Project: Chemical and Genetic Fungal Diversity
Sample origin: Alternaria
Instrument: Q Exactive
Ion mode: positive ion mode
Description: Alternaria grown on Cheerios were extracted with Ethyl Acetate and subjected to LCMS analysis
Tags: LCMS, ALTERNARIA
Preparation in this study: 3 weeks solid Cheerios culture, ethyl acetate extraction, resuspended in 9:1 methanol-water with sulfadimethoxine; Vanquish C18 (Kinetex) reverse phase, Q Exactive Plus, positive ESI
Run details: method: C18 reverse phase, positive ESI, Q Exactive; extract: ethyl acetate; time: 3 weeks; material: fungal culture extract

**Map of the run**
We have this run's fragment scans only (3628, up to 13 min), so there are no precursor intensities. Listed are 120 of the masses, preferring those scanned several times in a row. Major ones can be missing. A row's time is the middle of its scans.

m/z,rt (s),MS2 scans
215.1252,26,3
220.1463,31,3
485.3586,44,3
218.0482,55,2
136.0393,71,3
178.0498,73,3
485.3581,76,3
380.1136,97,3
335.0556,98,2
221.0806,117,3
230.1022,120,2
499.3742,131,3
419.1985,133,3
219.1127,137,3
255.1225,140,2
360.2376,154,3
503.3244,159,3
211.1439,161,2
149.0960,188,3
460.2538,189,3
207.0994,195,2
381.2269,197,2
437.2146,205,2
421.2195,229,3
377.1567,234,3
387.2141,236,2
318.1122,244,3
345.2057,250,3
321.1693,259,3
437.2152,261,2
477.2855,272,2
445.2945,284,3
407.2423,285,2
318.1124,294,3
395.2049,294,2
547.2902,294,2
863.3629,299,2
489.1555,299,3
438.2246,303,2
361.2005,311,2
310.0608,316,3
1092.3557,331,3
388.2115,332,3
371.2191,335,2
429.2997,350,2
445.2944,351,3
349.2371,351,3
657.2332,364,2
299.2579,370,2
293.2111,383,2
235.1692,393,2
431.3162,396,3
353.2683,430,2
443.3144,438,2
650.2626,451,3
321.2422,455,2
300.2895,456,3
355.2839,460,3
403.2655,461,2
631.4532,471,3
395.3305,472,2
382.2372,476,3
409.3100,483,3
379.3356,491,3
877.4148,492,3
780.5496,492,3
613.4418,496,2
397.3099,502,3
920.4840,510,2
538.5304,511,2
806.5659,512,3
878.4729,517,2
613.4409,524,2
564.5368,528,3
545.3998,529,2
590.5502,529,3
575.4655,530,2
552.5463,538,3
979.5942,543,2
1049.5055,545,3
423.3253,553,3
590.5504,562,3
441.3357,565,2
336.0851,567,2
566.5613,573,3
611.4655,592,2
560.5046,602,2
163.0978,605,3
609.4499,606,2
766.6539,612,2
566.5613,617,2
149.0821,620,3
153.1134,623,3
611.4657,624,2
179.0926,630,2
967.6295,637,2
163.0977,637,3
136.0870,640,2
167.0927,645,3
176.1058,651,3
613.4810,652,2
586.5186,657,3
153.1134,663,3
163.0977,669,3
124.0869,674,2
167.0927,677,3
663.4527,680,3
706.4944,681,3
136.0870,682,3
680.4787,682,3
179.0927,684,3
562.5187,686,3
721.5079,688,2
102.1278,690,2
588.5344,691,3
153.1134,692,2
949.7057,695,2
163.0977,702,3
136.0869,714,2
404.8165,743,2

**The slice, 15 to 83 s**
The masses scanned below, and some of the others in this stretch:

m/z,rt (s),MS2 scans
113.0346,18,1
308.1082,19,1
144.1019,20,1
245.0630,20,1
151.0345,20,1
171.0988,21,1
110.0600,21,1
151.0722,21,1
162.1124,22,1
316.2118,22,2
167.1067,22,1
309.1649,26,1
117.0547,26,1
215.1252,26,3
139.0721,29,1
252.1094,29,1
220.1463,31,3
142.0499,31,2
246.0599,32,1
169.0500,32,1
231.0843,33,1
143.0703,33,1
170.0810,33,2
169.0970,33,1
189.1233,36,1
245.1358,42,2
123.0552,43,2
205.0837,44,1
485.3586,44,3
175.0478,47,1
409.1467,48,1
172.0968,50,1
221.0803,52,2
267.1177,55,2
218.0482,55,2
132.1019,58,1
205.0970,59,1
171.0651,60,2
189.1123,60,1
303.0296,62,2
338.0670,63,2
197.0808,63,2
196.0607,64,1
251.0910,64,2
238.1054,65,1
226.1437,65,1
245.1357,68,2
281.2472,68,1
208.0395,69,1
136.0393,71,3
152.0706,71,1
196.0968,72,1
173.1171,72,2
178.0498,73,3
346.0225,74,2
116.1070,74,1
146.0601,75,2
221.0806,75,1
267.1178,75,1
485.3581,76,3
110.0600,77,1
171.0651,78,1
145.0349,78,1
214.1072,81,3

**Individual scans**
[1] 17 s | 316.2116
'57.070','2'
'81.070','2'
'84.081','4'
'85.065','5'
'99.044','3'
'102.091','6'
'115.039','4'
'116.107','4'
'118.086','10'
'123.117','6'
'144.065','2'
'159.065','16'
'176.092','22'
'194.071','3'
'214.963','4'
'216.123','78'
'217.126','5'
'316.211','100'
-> [M+H]+ of C16H29NO5; best candidate, uncertain: COC(=O)CCC(=O)OCCN1C(C)(C)CC(O)CC1(C)C.
Ranked candidates for C16H29NO5 [M+H]+: COC(=O)CCC(=O)OCCN1C(C)(C)CC(O)CC1(C)C 0.64; C=C(CC(=O)OC)OOCCN1C(C)(C)CC(O)CC1(C)C 0.06; COC(=O)CCC(=O)OCCN1C(C)(C)CCC(O)C1(C)C 0.03; other 0.27
Assigned peaks: 84.081: C5H10N+; 85.065: C5H9O+; 102.091: C5H12NO+; 115.039: C5H7O3+; 116.107: C6H14NO+; 118.086: C5H12NO2+; 123.117: C9H15+; 159.065: C7H11O4+; 176.092: C7H14NO4+; 216.123: C10H18NO4+; 316.211: C16H30NO5+ (precursor)

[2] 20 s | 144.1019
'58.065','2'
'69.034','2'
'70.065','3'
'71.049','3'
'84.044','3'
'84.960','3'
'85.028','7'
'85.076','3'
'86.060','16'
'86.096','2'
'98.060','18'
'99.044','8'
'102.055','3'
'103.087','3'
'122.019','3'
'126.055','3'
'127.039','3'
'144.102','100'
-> Ion formula probably C7H14NO2+.
Assigned peaks: 58.065: C3H8N+; 69.034: C4H5O+; 70.065: C4H8N+; 71.049: C4H7O+; 84.044: C4H6NO+; 85.028: C4H5O2+; 86.060: C4H8NO+; 86.096: C5H12N+; 98.060: C5H8NO+; 99.044: C5H7O2+; 102.055: C4H8NO2+; 144.102: C7H14NO2+ (precursor)

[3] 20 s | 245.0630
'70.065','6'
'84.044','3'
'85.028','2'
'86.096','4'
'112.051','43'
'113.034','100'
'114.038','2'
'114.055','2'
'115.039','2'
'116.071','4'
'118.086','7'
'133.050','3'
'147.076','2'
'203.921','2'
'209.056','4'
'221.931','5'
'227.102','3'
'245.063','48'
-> Ion formula probably C8H14NaO7+. This ion alone may not settle the call. Much of the strong signal is not assigned to this ion.

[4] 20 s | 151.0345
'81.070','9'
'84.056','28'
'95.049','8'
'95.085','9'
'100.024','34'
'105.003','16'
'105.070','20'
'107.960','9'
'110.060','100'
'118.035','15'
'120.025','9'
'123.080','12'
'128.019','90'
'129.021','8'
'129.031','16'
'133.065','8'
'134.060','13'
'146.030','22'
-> Low-mass fragments fit 84.056 C3H6N3+.

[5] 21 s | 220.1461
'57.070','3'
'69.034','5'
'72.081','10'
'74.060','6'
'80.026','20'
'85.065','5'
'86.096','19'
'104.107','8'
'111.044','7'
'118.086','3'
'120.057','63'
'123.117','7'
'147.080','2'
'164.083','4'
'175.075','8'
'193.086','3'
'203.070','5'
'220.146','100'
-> Likely formula C11H22ClNO ([M+H]+, ion C11H23ClNO+).
Ranked candidates for C11H22ClNO [M+H]+: CC1(C)CC(O)CC(C)(C)N1CCCl (in silico) 0.13; other 0.87
Assigned peaks: 57.070: C4H9+; 69.034: C4H5O+; 72.081: C4H10N+; 74.060: C3H8NO+; 80.026: C2H7ClN+; 85.065: C5H9O+; 86.096: C5H12N+; 104.107: C5H14NO+; 120.057: C5H11ClN+; 123.117: C9H15+; 164.083: C7H15ClNO+; 220.146: C11H23ClNO+ (precursor)

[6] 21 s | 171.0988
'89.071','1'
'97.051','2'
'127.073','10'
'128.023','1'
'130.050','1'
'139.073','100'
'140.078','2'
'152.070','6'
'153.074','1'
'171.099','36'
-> [M+H]+ of C5H10N6O, probably 2-N-(methoxymethyl)-1,3,5-triazine-2,4,6-triamine, COCNc1nc(N)nc(N)n1. Class: Triazines.
Ranked candidates for C5H10N6O [M+H]+: 2-N-(methoxymethyl)-1,3,5-triazine-2,4,6-triamine, COCNc1nc(N)nc(N)n1 0.73; other 0.27

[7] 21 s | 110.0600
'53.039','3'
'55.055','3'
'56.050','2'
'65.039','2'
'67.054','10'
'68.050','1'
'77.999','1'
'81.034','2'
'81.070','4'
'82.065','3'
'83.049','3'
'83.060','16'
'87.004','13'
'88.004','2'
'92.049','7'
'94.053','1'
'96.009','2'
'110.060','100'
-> Ion formula C6H8NO+; adduct and structure open.
Assigned peaks: 53.039: C4H5+; 55.055: C4H7+; 56.050: C3H6N+; 65.039: C5H5+; 67.054: C5H7+; 68.050: C4H6N+; 81.034: C5H5O+; 82.065: C5H8N+; 83.049: C5H7O+; 92.049: C6H6N+; 110.060: C6H8NO+ (precursor)

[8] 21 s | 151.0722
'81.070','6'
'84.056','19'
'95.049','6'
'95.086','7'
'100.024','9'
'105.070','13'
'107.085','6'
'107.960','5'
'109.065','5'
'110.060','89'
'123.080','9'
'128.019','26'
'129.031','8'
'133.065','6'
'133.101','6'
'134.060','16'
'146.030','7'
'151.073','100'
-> Low-mass fragments fit 110.060 C6H8NO+, 109.065 C7H9O+, 95.086 C7H11+, 95.049 C6H7O+, 84.056 C3H6N3+, 81.070 C6H9+.

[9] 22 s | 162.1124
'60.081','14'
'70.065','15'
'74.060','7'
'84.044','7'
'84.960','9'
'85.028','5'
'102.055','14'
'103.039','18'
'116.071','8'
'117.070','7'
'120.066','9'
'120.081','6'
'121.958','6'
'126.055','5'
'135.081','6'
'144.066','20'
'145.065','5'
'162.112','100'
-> Ion formula C7H16NO3+; adduct and structure open.
Assigned peaks: 60.081: C3H10N+; 70.065: C4H8N+; 74.060: C3H8NO+; 84.044: C4H6NO+; 85.028: C4H5O2+; 102.055: C4H8NO2+; 103.039: C4H7O3+; 116.071: C5H10NO2+; 120.066: C4H10NO3+; 162.112: C7H16NO3+ (precursor)

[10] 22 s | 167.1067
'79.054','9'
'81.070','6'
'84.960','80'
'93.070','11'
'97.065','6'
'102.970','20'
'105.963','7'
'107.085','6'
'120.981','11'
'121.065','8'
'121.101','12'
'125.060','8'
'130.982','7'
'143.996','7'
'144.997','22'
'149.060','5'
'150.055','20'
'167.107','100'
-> Ion formula C10H15O2+; adduct and structure open. Much of the strong signal is not assigned to this ion.

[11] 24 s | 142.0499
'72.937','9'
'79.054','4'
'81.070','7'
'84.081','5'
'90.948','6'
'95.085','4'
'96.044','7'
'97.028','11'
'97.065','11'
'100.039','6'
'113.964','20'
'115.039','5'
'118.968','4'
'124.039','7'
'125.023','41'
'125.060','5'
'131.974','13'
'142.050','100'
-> Ion formula C6H8NO3+; adduct and structure open. This scan alone may not settle the call.

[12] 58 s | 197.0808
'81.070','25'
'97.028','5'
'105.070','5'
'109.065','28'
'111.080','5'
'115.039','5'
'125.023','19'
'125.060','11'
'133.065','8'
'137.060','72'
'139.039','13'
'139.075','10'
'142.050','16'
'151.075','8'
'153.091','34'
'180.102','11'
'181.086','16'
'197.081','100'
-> Likely formula C10H12O4 ([M+H]+, ion C10H13O4+).
Assigned peaks: 81.070: C6H9+; 97.028: C5H5O2+; 105.070: C8H9+; 109.065: C7H9O+; 111.080: C7H11O+; 115.039: C5H7O3+; 125.023: C6H5O3+; 125.060: C7H9O2+; 133.065: C9H9O+; 137.060: C8H9O2+; 139.039: C7H7O3+; 139.075: C8H11O2+; 151.075: C9H11O2+; 153.091: C9H13O2+; 197.081: C10H13O4+ (precursor)

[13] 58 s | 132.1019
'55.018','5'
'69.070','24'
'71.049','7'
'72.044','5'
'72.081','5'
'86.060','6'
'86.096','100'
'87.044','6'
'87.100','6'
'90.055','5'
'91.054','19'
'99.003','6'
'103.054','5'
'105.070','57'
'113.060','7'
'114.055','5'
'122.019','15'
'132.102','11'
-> Likely formula C6H13NO2 ([M+H]+, ion C6H14NO2+).
Ranked candidates for C6H13NO2 [M+H]+: Leucine, CC(C)CC(N)C(=O)O 0.15; Isoleucine, CCC(C)C(N)C(=O)O 0.04; Norleucine, CCCCC(N)C(=O)O 0.04; other 0.77
Assigned peaks: 55.018: C3H3O+; 69.070: C5H9+; 71.049: C4H7O+; 72.044: C3H6NO+; 72.081: C4H10N+; 86.060: C4H8NO+; 86.096: C5H12N+; 87.044: C4H7O2+; 90.055: C3H8NO2+; 132.102: C6H14NO2+ (precursor)

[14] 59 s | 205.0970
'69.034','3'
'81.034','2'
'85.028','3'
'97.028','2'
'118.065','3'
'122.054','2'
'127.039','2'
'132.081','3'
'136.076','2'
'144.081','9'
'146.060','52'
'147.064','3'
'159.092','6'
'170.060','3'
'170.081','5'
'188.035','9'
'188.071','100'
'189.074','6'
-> Level 2: Tryptophan | C11H12N2O2 | [M+H]+ | NC(Cc1c[nH]c2ccccc12)C(=O)O Ambiguous: O=C(O)CNCc1c[nH]c2ccccc12 fits too.
Assigned peaks: 118.065: C8H8N+; 132.081: C9H10N+; 144.081: C10H10N+; 146.060: C9H8NO+; 159.092: C10H11N2+; 170.060: C11H8NO+; 188.071: C11H10NO2+

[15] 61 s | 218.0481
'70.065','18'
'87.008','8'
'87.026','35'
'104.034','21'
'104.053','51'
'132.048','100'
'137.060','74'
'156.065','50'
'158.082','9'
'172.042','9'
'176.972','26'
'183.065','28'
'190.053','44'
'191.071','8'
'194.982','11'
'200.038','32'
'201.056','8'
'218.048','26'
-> Ion formula probably C8H12NO4S+.
Assigned peaks: 70.065: C4H8N+; 87.008: C3H3O3+; 87.026: C4H7S+; 104.034: C3H6NO3+; 104.053: C4H10NS+; 132.048: C5H10NOS+; 137.060: C8H9O2+; 156.065: C7H10NO3+; 158.082: C7H12NO3+; 172.042: C7H10NO2S+; 190.053: C7H12NO3S+; 200.038: C8H10NO3S+; 218.048: C8H12NO4S+ (precursor)

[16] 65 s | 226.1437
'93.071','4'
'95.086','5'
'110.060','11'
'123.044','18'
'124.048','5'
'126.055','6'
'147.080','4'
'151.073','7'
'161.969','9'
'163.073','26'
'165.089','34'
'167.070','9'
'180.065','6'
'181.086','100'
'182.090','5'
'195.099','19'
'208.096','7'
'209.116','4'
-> Ion formula C12H20NO3+; adduct and structure open.
Assigned peaks: 95.086: C7H11+; 123.044: C7H7O2+; 147.080: C10H11O+; 167.070: C9H11O3+; 181.086: C10H13O3+; 209.116: C12H17O3+

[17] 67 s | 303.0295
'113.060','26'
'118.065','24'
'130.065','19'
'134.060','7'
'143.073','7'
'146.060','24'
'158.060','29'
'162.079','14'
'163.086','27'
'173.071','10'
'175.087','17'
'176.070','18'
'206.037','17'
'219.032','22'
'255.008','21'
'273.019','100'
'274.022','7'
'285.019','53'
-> Likely formula C12H12Cl2N2O3 ([M+H]+, ion C12H13Cl2N2O3+).
Assigned peaks: 113.060: C6H9O2+; 118.065: C8H8N+; 130.065: C9H8N+; 134.060: C8H8NO+; 146.060: C9H8NO+; 158.060: C10H8NO+; 162.079: C9H10N2O+•; 163.086: C9H11N2O+; 173.071: C10H9N2O+; 175.087: C10H11N2O+; 176.070: C10H10NO2+; 206.037: C11H9ClNO+; 219.032: C11H8ClN2O+; 255.008: C11H9Cl2N2O+; 273.019: C11H11Cl2N2O2+; 285.019: C12H11Cl2N2O2+

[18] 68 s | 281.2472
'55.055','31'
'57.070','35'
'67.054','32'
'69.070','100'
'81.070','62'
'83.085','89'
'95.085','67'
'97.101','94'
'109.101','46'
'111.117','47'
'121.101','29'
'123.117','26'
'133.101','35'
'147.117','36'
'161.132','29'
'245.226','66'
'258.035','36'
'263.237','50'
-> Ion formula C18H33O2+; adduct and structure open. Class: Fatty Acyls.
Assigned peaks: 55.055: C4H7+; 57.070: C4H9+; 67.054: C5H7+; 69.070: C5H9+; 81.070: C6H9+; 83.085: C6H11+; 95.085: C7H11+; 97.101: C7H13+; 109.101: C8H13+; 111.117: C8H15+; 123.117: C9H15+; 133.101: C10H13+; 147.117: C11H15+; 245.226: C18H29+; 263.237: C18H31O+

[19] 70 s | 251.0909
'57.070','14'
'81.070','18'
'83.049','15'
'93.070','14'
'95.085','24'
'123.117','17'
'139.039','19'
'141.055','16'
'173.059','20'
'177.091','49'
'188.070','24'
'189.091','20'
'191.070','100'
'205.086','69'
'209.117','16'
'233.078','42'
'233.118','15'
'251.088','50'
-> Ion formula probably C13H15O5+.
Assigned peaks: 57.070: C4H9+; 81.070: C6H9+; 83.049: C5H7O+; 93.070: C7H9+; 95.085: C7H11+; 139.039: C7H7O3+; 141.055: C7H9O3+; 173.059: C11H9O2+; 177.091: C11H13O2+; 189.091: C12H13O2+; 191.070: C11H11O3+; 205.086: C12H13O3+

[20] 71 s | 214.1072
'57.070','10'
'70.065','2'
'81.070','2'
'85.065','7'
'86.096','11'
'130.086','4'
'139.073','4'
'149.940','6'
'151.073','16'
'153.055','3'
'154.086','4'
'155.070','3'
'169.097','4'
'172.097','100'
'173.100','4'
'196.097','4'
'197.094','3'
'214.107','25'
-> Ion formula C10H16NO4+; adduct and structure open.
Assigned peaks: 57.070: C4H9+; 85.065: C5H9O+; 86.096: C5H12N+; 130.086: C6H12NO2+; 172.097: C8H14NO3+; 214.107: C10H16NO4+ (precursor)

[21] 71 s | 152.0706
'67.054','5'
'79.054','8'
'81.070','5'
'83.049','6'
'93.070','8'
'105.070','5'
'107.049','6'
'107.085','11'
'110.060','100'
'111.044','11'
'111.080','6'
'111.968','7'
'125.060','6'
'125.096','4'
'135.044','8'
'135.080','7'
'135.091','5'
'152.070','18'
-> Likely formula C8H9NO2 ([M+H]+, ion C8H10NO2+).
Ranked candidates for C8H9NO2 [M+H]+: Acetaminophen, CC(=O)Nc1ccc(O)cc1 0.26; 3-Acetamidophenol, CC(=O)Nc1cccc(O)c1 0.08; other 0.66
Assigned peaks: 67.054: C5H7+; 79.054: C6H7+; 81.070: C6H9+; 83.049: C5H7O+; 93.070: C7H9+; 107.049: C7H7O+; 110.060: C6H8NO+; 111.044: C6H7O2+; 125.060: C7H9O2+; 135.044: C8H7O2+; 152.070: C8H10NO2+ (precursor)

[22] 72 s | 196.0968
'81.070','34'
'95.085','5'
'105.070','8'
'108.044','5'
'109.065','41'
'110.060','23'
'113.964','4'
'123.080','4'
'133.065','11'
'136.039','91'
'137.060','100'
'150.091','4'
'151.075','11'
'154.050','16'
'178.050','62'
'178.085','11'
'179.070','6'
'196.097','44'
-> Ion formula C10H14NO3+; adduct and structure open.
Assigned peaks: 81.070: C6H9+; 95.085: C7H11+; 105.070: C8H9+; 108.044: C6H6NO+; 109.065: C7H9O+; 110.060: C6H8NO+; 123.080: C8H11O+; 133.065: C9H9O+; 136.039: C7H6NO2+; 137.060: C8H9O2+; 150.091: C9H12NO+; 151.075: C9H11O2+; 154.050: C7H8NO3+; 178.085: C10H12NO2+; 179.070: C10H11O3+; 196.097: C10H14NO3+ (precursor)

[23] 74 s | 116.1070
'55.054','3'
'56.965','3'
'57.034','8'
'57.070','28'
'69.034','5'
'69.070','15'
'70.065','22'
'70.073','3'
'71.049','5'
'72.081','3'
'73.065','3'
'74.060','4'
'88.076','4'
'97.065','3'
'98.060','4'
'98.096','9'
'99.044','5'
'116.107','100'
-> Ion formula C6H14NO+; adduct and structure open.
Assigned peaks: 55.054: C4H7+; 57.034: C3H5O+; 57.070: C4H9+; 69.070: C5H9+; 70.065: C4H8N+; 71.049: C4H7O+; 72.081: C4H10N+; 73.065: C4H9O+; 74.060: C3H8NO+; 88.076: C4H10NO+; 98.096: C6H12N+; 116.107: C6H14NO+ (precursor)

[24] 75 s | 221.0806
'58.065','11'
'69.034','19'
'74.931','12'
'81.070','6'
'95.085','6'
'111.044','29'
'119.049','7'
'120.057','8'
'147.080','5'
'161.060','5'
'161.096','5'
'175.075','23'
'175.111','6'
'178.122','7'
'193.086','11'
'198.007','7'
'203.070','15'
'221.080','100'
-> Ion formula C12H13O4+; adduct and structure open.
Assigned peaks: 69.034: C4H5O+; 81.070: C6H9+; 111.044: C6H7O2+; 119.049: C8H7O+; 120.057: C8H8O+•; 147.080: C10H11O+; 161.060: C10H9O2+; 175.075: C11H11O2+; 193.086: C11H13O3+; 203.070: C12H11O3+; 221.080: C12H13O4+ (precursor)

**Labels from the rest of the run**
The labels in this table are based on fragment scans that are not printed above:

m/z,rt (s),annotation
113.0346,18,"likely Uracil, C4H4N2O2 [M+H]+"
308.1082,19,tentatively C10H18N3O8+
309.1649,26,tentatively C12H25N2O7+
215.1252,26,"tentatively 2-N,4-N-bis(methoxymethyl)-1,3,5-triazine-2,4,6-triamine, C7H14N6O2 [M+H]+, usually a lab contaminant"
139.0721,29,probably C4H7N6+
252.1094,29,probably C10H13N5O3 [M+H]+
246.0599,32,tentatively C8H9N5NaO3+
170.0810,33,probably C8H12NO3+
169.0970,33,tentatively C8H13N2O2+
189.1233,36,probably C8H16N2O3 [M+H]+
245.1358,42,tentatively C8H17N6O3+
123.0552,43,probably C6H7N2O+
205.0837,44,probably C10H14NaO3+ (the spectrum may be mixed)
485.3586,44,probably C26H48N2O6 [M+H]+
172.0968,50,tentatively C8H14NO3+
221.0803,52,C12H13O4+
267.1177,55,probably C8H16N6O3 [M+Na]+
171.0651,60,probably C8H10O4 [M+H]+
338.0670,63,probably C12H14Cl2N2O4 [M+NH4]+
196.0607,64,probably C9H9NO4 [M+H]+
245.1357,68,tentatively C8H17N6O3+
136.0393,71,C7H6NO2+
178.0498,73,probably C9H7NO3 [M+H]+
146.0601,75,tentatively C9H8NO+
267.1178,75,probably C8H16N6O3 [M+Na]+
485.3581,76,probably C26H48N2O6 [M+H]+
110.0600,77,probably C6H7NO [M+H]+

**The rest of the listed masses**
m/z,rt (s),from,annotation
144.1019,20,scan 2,tentatively C7H14NO2+
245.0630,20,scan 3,tentatively C8H14NaO7+ (the spectrum may be mixed)
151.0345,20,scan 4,unknown
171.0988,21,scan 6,"likely 2-N-(methoxymethyl)-1,3,5-triazine-2,4,6-triamine, C5H10N6O [M+H]+"
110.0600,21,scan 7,C6H8NO+
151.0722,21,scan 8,unknown
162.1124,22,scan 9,C7H16NO3+
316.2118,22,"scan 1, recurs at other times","tentatively COC(=O)CCC(=O)OCCN1C(C)(C)CC(O)CC1(C)C, C16H29NO5 [M+H]+, usually a lab contaminant (perhaps background, or a peak's tail)"
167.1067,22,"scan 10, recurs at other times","probably C10H15O2+ (the spectrum may be mixed) (perhaps background, or a peak's tail)"
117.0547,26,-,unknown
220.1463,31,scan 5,probably C11H22ClNO [M+H]+
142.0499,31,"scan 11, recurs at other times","probably C6H8NO3+ (perhaps background, or a peak's tail)"
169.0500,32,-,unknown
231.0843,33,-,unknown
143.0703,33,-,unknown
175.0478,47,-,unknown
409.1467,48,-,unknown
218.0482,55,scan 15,tentatively C8H12NO4S+
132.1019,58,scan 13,probably C6H13NO2 [M+H]+
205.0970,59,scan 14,"putatively Tryptophan or an isomer, C11H12N2O2 [M+H]+"
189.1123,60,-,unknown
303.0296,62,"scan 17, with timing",probably [M+H-H2O]+ of the molecule that gives 338.0670 (C12H14Cl2N2O4)
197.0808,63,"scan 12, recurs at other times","probably C10H12O4 [M+H]+ (perhaps background, or a peak's tail)"
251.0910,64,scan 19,tentatively C13H15O5+
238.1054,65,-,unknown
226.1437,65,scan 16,C12H20NO3+
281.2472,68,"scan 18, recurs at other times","C18H33O2+ (perhaps background, or a peak's tail)"
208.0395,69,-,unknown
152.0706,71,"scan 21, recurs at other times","probably C8H9NO2 [M+H]+ (perhaps background, or a peak's tail)"
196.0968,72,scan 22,C10H14NO3+
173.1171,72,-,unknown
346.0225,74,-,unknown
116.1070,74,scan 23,C6H14NO+
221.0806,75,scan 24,C12H13O4+
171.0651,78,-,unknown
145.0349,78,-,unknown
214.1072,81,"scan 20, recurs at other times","C10H16NO4+ (perhaps background, or a peak's tail)"

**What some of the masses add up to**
- At 63 s, 2 masses probably come from one molecule, C12H14Cl2N2O4: 338.0670 [M+NH4]+ and 303.0296 [M+H-H2O]+.